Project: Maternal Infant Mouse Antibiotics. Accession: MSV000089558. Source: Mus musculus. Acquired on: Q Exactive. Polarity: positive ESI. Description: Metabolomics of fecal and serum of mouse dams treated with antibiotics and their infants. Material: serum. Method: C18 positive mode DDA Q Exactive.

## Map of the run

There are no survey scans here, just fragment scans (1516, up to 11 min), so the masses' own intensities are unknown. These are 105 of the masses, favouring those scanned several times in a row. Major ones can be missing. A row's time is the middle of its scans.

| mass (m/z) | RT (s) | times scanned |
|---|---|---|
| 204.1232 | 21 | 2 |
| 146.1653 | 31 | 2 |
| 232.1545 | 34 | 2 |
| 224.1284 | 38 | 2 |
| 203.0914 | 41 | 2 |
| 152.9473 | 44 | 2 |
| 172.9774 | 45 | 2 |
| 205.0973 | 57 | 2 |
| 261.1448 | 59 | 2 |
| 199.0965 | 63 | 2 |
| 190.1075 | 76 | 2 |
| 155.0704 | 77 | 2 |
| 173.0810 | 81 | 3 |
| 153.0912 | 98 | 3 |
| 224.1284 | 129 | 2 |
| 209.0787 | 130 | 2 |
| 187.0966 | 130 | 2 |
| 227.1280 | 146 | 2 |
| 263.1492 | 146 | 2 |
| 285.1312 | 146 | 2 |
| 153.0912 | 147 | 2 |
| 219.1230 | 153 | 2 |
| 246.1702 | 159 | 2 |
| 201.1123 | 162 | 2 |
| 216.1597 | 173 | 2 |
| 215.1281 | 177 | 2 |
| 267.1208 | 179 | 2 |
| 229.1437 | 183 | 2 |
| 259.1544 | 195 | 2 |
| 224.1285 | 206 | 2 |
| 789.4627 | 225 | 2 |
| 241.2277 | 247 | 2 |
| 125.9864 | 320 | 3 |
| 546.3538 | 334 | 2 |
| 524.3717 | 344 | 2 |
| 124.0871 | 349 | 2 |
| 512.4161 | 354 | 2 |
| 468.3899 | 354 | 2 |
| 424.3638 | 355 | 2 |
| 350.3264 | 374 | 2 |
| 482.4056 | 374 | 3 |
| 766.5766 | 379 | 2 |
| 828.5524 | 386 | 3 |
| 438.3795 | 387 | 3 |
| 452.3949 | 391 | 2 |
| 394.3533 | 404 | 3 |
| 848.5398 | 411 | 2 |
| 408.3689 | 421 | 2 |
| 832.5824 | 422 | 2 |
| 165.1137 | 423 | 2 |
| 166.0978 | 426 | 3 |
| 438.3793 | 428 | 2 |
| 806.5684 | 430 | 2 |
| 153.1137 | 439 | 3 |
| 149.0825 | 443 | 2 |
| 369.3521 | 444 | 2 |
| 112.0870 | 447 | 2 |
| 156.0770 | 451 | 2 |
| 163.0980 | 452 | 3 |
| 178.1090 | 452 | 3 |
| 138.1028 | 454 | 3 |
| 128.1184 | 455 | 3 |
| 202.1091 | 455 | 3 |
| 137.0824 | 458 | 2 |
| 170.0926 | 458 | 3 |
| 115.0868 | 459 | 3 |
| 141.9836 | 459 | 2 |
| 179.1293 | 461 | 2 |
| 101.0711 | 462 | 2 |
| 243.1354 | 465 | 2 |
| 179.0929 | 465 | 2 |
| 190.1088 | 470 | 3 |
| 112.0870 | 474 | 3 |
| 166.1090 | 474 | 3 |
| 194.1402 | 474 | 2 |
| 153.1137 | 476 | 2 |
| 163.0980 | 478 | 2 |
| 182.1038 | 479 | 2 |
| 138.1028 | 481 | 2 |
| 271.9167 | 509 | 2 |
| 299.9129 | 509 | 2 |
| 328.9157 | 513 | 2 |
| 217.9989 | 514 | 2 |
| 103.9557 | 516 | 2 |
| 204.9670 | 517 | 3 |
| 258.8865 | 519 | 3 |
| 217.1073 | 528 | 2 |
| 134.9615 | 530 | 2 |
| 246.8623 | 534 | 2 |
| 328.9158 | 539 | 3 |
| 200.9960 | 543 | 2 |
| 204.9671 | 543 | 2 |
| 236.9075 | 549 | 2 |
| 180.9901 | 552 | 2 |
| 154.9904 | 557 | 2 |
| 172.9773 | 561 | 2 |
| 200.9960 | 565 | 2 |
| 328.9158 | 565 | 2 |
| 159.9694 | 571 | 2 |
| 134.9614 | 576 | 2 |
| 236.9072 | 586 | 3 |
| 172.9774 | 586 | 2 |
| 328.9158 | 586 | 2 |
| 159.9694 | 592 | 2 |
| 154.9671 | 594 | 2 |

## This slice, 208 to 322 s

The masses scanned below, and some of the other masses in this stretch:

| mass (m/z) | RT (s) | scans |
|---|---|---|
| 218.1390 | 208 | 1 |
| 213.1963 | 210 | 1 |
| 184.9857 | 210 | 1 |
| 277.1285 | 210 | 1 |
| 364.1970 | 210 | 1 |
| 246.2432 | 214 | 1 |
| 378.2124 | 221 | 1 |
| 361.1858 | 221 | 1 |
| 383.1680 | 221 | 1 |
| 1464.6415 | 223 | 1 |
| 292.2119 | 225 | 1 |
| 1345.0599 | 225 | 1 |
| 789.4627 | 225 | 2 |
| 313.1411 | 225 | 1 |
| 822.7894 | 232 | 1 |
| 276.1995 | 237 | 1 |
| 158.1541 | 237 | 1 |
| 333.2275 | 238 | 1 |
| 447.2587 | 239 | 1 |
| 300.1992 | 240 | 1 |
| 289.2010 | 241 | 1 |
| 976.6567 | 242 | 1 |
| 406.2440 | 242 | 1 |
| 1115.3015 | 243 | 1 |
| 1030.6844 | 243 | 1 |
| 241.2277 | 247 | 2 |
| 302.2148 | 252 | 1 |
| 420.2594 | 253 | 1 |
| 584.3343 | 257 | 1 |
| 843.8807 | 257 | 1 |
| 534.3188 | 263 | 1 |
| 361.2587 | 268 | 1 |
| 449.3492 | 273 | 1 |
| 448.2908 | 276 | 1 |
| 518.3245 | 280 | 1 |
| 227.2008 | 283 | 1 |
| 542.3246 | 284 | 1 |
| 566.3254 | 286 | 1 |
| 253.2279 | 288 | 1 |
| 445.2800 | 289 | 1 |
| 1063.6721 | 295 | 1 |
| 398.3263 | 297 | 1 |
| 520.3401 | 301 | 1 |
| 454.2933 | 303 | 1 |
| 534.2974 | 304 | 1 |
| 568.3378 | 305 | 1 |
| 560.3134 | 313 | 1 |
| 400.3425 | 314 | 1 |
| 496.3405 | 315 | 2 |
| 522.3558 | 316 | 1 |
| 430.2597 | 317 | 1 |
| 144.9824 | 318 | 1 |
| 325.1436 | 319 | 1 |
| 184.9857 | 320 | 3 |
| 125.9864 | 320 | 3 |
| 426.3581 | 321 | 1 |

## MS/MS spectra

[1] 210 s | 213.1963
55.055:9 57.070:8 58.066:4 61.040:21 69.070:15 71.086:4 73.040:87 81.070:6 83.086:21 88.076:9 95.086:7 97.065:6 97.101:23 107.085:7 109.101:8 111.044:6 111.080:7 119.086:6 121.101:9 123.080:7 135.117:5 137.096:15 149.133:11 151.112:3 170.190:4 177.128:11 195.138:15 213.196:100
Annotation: Ion C12H25N2O+, likely [M+H]+ of C12H24N2O; structure open. Confidence 0.84.
Assigned peaks: 213.196 = C12H25N2O+ (precursor); 170.190 = C11H24N+ (loss of HNCO); 149.133 = C11H17+; 135.117 = C10H15+; 121.101 = C9H13+; 111.080 = C7H11O+ (loss of C5H14N2); 109.101 = C8H13+ (loss of C4H12N2O); 107.085 = C8H11+; 97.101 = C7H13+ (loss of C5H12N2O); 97.065 = C6H9O+ (loss of C6H16N2); 95.086 = C7H11+ (loss of C5H14N2O); 88.076 = C4H10NO+ (loss of C8H15N); 83.086 = C6H11+ (loss of C6H14N2O); 81.070 = C6H9+ (loss of C6H16N2O); 73.040 = C2H5N2O+ (loss of C10H20); 71.086 = C5H11+ (loss of C7H14N2O); 69.070 = C5H9+ (loss of C7H16N2O); 58.066 = C3H8N+ (loss of C9H17NO); 57.070 = C4H9+ (loss of C8H16N2O); 55.055 = C4H7+ (loss of C8H18N2O)

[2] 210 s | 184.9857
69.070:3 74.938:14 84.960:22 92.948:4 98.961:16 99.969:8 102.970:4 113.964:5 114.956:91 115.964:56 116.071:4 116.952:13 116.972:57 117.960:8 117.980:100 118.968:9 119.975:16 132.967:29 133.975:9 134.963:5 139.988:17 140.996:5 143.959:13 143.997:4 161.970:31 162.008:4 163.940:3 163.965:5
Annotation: Likely inorganic or metal-containing ion. Confidence 0.80.

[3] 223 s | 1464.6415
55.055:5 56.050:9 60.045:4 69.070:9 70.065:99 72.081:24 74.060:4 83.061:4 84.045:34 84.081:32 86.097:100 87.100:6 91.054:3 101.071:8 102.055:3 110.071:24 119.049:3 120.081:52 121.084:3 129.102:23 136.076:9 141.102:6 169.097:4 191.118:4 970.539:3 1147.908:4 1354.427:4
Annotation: Low-mass fragments fit 141.102 C7H13N2O+, 136.076 C8H10NO+, 129.102 C6H13N2O+, 120.081 C8H10N+, 110.071 C5H8N3+, 101.071 C4H9N2O+, 86.097 C5H12N+, 84.081 C5H10N+, 84.045 C4H6NO+, 72.081 C4H10N+, 70.065 C4H8N+, 69.070 C5H9+, 56.050 C3H6N+, 55.055 C4H7+.

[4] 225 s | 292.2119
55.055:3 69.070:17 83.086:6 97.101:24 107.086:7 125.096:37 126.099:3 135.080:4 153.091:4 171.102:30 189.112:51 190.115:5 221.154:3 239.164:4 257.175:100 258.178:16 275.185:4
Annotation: Tentatively neopentyl glycol azelate, CC(C)(CO)COC(=O)CCCCCCCC(=O)O (C14H26O5, [M+NH4]+). Confidence 0.54.
Possible structures for C14H26O5 [M+NH4]+ (probability): neopentyl glycol azelate, CC(C)(CO)COC(=O)CCCCCCCC(=O)O (54%); 9-(5-hydroxypentoxy)-9-oxononanoic acid, O=C(O)CCCCCCCC(=O)OCCCCCO (4%); other (42%)
Assigned peaks: 257.175 = C14H25O4+ (loss of H2O + NH3); 189.112 = C9H17O4+ (loss of C5H13NO); 125.096 = C8H13O+; 107.086 = C8H11+; 97.101 = C7H13+ (loss of C7H17NO5); 83.086 = C6H11+; 69.070 = C5H9+

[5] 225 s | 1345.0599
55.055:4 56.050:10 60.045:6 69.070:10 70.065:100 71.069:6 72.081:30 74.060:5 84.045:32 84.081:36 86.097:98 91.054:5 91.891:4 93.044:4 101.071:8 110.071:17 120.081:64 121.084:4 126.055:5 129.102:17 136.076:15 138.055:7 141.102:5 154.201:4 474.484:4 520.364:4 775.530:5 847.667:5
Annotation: Low-mass fragments fit 138.055 C7H8NO2+, 136.076 C8H10NO+, 129.102 C6H13N2O+, 120.081 C8H10N+, 110.071 C5H8N3+, 101.071 C4H9N2O+, 86.097 C5H12N+, 84.081 C5H10N+, 84.045 C4H6NO+, 72.081 C4H10N+, 70.065 C4H8N+, 69.070 C5H9+, 60.045 C2H6NO+, 56.050 C3H6N+.

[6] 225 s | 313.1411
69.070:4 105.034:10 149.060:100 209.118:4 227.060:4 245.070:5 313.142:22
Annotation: Appears at about the same time as scan 4, and the two masses fit one molecule, C14H26O5, as [M+NH4]+ there and [M+K]+ here. So this ion is probably C14H26KO5+.
Assigned peaks: 313.142 = C14H26KO5+ (precursor); 149.060 = C9H9O2+; 105.034 = C7H5O+

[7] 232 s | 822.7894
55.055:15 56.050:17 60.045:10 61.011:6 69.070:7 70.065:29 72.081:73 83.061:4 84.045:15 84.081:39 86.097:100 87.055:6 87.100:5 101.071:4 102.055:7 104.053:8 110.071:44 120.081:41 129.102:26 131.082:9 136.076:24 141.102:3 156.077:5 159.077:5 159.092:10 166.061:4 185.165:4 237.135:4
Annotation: Low-mass fragments fit 159.092 C10H11N2+, 136.076 C8H10NO+, 131.082 C5H11N2O2+, 129.102 C6H13N2O+, 120.081 C8H10N+, 110.071 C5H8N3+, 102.055 C4H8NO2+, 87.055 C3H7N2O+, 86.097 C5H12N+, 84.081 C5H10N+, 84.045 C4H6NO+, 72.081 C4H10N+, 70.065 C4H8N+, 69.070 C5H9+, 60.045 C2H6NO+, 56.050 C3H6N+.

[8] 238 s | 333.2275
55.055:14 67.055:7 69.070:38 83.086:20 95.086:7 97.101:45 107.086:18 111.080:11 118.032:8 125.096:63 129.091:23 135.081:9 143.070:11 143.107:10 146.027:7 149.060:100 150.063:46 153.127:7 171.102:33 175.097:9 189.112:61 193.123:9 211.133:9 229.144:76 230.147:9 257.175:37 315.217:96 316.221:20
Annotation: Ion C17H33O6+, likely [M+H]+ of C17H32O6; structure open. Confidence 0.95.
Assigned peaks: 315.217 = C17H31O5+ (loss of H2O); 257.175 = C14H25O4+ (loss of C3H8O2); 229.144 = C12H21O4+ (loss of C5H12O2); 189.112 = C9H17O4+ (loss of C8H16O2); 175.097 = C8H15O4+ (loss of C9H18O2); 171.102 = C9H15O3+ (loss of C8H18O3); 153.127 = C10H17O+ (loss of C7H16O5); 149.060 = C9H9O2+; 143.107 = C8H15O2+ (loss of C9H18O4); 143.070 = C7H11O3+ (loss of C10H22O3); 135.081 = C9H11O+; 129.091 = C7H13O2+; 125.096 = C8H13O+; 111.080 = C7H11O+; 107.086 = C8H11+; 97.101 = C7H13+; 95.086 = C7H11+; 83.086 = C6H11+; 69.070 = C5H9+; 67.055 = C5H7+; 55.055 = C4H7+

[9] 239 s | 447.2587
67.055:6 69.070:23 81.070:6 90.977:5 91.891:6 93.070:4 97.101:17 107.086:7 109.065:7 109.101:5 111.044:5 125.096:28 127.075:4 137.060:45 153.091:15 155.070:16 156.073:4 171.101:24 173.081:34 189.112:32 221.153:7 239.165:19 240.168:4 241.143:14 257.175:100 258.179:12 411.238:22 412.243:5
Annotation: Ion C22H39O9+, likely [M+H]+ of C22H38O9; structure open. Confidence 0.93.
Assigned peaks: 411.238 = C22H35O7+ (loss of 2 H2O); 257.175 = C14H25O4+ (loss of C8H14O5); 241.143 = C13H21O4+; 239.165 = C14H23O3+; 221.153 = C14H21O2+; 189.112 = C9H17O4+; 173.081 = C8H13O4+; 171.101 = C9H15O3+; 155.070 = C8H11O3+; 153.091 = C9H13O2+; 137.060 = C8H9O2+; 127.075 = C7H11O2+; 125.096 = C8H13O+; 111.044 = C6H7O2+; 109.101 = C8H13+; 109.065 = C7H9O+; 107.086 = C8H11+; 97.101 = C7H13+; 93.070 = C7H9+; 81.070 = C6H9+; 69.070 = C5H9+; 67.055 = C5H7+

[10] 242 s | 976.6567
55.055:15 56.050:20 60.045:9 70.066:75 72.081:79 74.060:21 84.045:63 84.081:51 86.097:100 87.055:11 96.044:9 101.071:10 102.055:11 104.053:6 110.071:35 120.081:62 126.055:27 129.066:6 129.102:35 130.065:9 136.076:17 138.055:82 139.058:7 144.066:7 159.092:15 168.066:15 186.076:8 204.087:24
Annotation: Low-mass fragments fit 168.066 C8H10NO3+, 159.092 C10H11N2+, 144.066 C6H10NO3+, 138.055 C7H8NO2+, 136.076 C8H10NO+, 130.065 C9H8N+, 129.102 C6H13N2O+, 129.066 C5H9N2O2+, 126.055 C6H8NO2+, 120.081 C8H10N+, 110.071 C5H8N3+, 102.055 C4H8NO2+, 101.071 C4H9N2O+, 96.044 C5H6NO+, 87.055 C3H7N2O+, 86.097 C5H12N+, 84.081 C5H10N+, 84.045 C4H6NO+, 74.060 C3H8NO+, 72.081 C4H10N+, 70.066 C4H8N+, 60.045 C2H6NO+, 56.050 C3H6N+.

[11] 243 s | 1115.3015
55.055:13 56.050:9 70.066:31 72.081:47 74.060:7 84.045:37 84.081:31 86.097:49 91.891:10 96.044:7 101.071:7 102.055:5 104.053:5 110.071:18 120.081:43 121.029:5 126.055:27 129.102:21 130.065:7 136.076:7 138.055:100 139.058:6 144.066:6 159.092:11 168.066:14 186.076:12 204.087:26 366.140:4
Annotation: Low-mass fragments fit 168.066 C8H10NO3+, 159.092 C10H11N2+, 144.066 C6H10NO3+, 138.055 C7H8NO2+, 136.076 C8H10NO+, 130.065 C9H8N+, 129.102 C6H13N2O+, 126.055 C6H8NO2+, 120.081 C8H10N+, 110.071 C5H8N3+, 101.071 C4H9N2O+, 96.044 C5H6NO+, 86.097 C5H12N+, 84.081 C5H10N+, 84.045 C4H6NO+, 74.060 C3H8NO+, 72.081 C4H10N+, 70.066 C4H8N+, 56.050 C3H6N+.

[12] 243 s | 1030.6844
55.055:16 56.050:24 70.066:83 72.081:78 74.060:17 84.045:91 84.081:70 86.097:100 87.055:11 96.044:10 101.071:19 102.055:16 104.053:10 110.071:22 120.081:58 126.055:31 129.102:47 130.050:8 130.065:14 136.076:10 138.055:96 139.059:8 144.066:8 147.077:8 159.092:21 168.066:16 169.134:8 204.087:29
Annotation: Ion C58H96NO14+, likely [2M+NH4]+ of C29H46O7; structure open. This ion alone may not settle the call. Confidence 0.84.
Assigned peaks: 204.087 = C8H14NO5+; 168.066 = C8H10NO3+; 144.066 = C6H10NO3+; 138.055 = C7H8NO2+; 136.076 = C8H10NO+; 130.065 = C9H8N+; 130.050 = C5H8NO3+; 126.055 = C6H8NO2+; 120.081 = C8H10N+; 102.055 = C4H8NO2+; 96.044 = C5H6NO+; 86.097 = C5H12N+; 84.081 = C5H10N+; 84.045 = C4H6NO+; 74.060 = C3H8NO+; 72.081 = C4H10N+; 70.066 = C4H8N+; 56.050 = C3H6N+; 55.055 = C4H7+

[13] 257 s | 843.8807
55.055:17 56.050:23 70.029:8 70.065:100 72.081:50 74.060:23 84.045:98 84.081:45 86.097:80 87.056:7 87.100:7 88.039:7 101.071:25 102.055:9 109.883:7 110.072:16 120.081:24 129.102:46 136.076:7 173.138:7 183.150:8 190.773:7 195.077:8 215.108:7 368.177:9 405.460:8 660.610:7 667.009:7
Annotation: Low-mass fragments fit 136.076 C8H10NO+, 129.102 C6H13N2O+, 120.081 C8H10N+, 110.072 C5H8N3+, 102.055 C4H8NO2+, 101.071 C4H9N2O+, 88.039 C3H6NO2+, 87.056 C3H7N2O+, 86.097 C5H12N+, 84.081 C5H10N+, 84.045 C4H6NO+, 74.060 C3H8NO+, 72.081 C4H10N+, 70.065 C4H8N+, 70.029 C3H4NO+, 56.050 C3H6N+, 55.055 C4H7+.

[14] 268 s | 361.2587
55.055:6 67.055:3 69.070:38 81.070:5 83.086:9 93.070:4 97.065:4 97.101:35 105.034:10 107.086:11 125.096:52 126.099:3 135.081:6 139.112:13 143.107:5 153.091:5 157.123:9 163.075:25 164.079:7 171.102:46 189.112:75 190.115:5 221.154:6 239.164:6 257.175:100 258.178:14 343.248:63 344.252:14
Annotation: Ion C19H37O6+, likely [M+H]+ of C19H36O6; structure open. Confidence 0.98.
Possible structures for C19H36O6 [M+H]+ (probability): CC(C)(CO)COC(=O)CCCCCCCC(=O)OCC(C)(C)CO (in silico) (8%); bis(5-hydroxypentyl) nonanedioate, O=C(CCCCCCCC(=O)OCCCCCO)OCCCCCO (7%); other (85%)
Assigned peaks: 343.248 = C19H35O5+ (loss of H2O); 257.175 = C14H25O4+ (loss of C5H12O2); 189.112 = C9H17O4+ (loss of C10H20O2); 171.102 = C9H15O3+ (loss of C10H22O3); 163.075 = C10H11O2+; 157.123 = C9H17O2+; 153.091 = C9H13O2+; 143.107 = C8H15O2+; 139.112 = C9H15O+; 135.081 = C9H11O+; 125.096 = C8H13O+; 107.086 = C8H11+; 105.034 = C7H5O+; 97.101 = C7H13+; 93.070 = C7H9+; 83.086 = C6H11+; 81.070 = C6H9+; 69.070 = C5H9+; 55.055 = C4H7+

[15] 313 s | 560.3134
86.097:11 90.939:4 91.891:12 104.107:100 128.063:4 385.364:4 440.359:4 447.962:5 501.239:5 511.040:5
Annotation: Likely the lipid LPC 18:1 (C26H52NO7P, [M+K]+). Confidence 0.86.
Assigned peaks: 501.239 = C23H43KO7P+ (loss of C3H9N); 104.107 = C5H14NO+; 86.097 = C5H12N+

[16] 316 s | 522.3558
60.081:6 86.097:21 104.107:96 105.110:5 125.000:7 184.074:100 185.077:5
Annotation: Elutes with scan 15, and together they fit one molecule, C26H52NO7P, as [M+K]+ there and [M+H]+ here. Lipid: LPC 18:1 (C26H52NO7P, [M+H]+).
Assigned peaks: 184.074 = C5H15NO4P+; 125.000 = C2H6O4P+; 104.107 = C5H14NO+; 86.097 = C5H12N+; 60.081 = C3H10N+

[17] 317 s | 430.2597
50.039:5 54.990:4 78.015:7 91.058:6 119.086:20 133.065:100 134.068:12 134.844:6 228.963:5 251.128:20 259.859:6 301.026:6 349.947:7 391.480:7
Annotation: Low-mass fragments fit 119.086 C9H11+. Formula candidates: C25H36NO5+, score 0.20.

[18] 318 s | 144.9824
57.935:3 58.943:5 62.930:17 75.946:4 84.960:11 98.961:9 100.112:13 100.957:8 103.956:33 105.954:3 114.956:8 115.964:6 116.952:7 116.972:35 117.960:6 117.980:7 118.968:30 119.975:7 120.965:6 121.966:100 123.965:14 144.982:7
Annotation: Likely inorganic or metal-containing ion. Confidence 0.80.

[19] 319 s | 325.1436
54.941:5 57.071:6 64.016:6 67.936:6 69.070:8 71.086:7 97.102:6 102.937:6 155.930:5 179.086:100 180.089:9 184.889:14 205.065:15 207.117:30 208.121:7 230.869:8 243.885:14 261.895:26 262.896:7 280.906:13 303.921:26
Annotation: Ion C20H21O4+, likely [M+H]+ of C20H20O4; structure open. A better scan would help confirm this. Confidence 0.91.
Assigned peaks: 207.117 = C16H15+ (loss of C4H6O4); 205.065 = C15H9O+ (loss of C5H12O3); 179.086 = C14H11+ (loss of C6H10O4); 97.102 = C7H13+; 71.086 = C5H11+; 69.070 = C5H9+; 57.071 = C4H9+

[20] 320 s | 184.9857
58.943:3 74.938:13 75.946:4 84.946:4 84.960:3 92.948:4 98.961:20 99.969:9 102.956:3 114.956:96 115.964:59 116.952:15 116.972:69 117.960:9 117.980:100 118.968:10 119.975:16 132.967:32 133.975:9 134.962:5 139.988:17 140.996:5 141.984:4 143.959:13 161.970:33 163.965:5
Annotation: Likely inorganic or metal-containing ion. Confidence 0.80.

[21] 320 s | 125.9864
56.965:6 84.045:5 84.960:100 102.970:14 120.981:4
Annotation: Probably not a sample metabolite as such: calcium adduct ion, CaC3H4NO2+. Confidence 0.65.

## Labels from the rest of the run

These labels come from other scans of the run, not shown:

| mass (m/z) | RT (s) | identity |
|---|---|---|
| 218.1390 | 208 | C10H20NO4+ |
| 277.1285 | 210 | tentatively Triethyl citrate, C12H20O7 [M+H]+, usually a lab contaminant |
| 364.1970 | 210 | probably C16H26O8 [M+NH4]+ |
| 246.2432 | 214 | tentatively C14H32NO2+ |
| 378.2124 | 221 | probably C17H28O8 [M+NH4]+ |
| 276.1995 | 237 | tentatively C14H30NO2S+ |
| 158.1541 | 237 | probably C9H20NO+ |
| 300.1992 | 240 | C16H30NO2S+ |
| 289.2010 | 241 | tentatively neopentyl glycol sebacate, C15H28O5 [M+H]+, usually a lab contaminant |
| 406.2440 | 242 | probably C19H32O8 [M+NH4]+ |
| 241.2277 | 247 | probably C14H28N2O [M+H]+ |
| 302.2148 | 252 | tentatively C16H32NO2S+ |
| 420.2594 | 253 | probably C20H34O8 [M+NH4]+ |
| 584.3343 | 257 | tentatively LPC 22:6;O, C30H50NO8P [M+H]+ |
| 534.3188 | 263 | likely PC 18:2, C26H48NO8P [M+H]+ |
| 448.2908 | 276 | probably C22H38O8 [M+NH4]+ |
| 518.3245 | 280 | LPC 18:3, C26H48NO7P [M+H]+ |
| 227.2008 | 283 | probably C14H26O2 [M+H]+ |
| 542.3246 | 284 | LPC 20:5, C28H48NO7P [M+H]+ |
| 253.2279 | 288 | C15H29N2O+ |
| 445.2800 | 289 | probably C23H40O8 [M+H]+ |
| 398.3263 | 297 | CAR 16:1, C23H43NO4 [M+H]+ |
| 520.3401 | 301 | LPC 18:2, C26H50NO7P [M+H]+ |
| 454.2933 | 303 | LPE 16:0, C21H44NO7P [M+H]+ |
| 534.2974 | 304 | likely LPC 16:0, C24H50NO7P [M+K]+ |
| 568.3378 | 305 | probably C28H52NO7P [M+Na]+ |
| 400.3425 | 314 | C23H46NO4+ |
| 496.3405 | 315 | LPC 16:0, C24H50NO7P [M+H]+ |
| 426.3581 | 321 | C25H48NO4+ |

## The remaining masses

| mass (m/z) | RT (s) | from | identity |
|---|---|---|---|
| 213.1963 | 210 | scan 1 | probably C12H24N2O [M+H]+ |
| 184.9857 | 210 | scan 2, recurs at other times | probably an inorganic or metal-containing ion (perhaps background, or a peak's tail) |
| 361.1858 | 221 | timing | probably [M+H]+ of the molecule that gives 378.2124 (C17H28O8) |
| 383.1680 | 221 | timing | probably [M+Na]+ of the molecule that gives 378.2124 (C17H28O8) |
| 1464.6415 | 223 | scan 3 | unlabelled |
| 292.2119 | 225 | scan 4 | tentatively neopentyl glycol azelate, C14H26O5 [M+NH4]+, usually a lab contaminant |
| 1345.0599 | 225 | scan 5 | unlabelled |
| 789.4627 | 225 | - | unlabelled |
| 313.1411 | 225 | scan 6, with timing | probably [M+K]+ of the molecule that gives 292.2119 (tentatively neopentyl glycol azelate), usually a lab contaminant |
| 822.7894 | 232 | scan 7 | unlabelled |
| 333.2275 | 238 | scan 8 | probably C17H32O6 [M+H]+ |
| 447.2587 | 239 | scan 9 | probably C22H38O9 [M+H]+ |
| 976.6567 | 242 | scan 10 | unlabelled |
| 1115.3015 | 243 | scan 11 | unlabelled |
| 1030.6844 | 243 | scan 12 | probably C29H46O7 [2M+NH4]+ |
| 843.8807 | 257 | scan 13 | unlabelled |
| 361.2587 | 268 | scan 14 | probably C19H36O6 [M+H]+ |
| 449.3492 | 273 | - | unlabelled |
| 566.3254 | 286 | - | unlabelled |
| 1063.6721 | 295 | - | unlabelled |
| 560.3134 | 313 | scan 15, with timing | probably [M+K]+ of the molecule that gives 522.3558 (LPC 18:1) |
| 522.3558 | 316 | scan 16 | LPC 18:1, C26H52NO7P [M+H]+ |
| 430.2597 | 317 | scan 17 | unlabelled |
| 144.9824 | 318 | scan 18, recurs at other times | probably an inorganic or metal-containing ion (perhaps background, or a peak's tail) |
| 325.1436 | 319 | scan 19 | probably C20H20O4 [M+H]+ |
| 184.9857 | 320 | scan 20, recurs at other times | probably an inorganic or metal-containing ion (perhaps background, or a peak's tail) |
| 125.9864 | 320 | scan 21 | probably a calcium adduct ion |

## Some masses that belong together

- At 221 s, 3 masses probably come from one molecule, C17H28O8: 378.2124 [M+NH4]+, 361.1858 [M+H]+ and 383.1680 [M+Na]+.
- At 225 s, 2 masses probably come from one molecule, tentatively neopentyl glycol azelate (C14H26O5), usually a lab contaminant: 292.2119 [M+NH4]+ and 313.1411 [M+K]+.
- At 316 s, 2 masses probably come from one molecule, LPC 18:1 (C26H52NO7P): 522.3558 [M+H]+ and 560.3134 [M+K]+.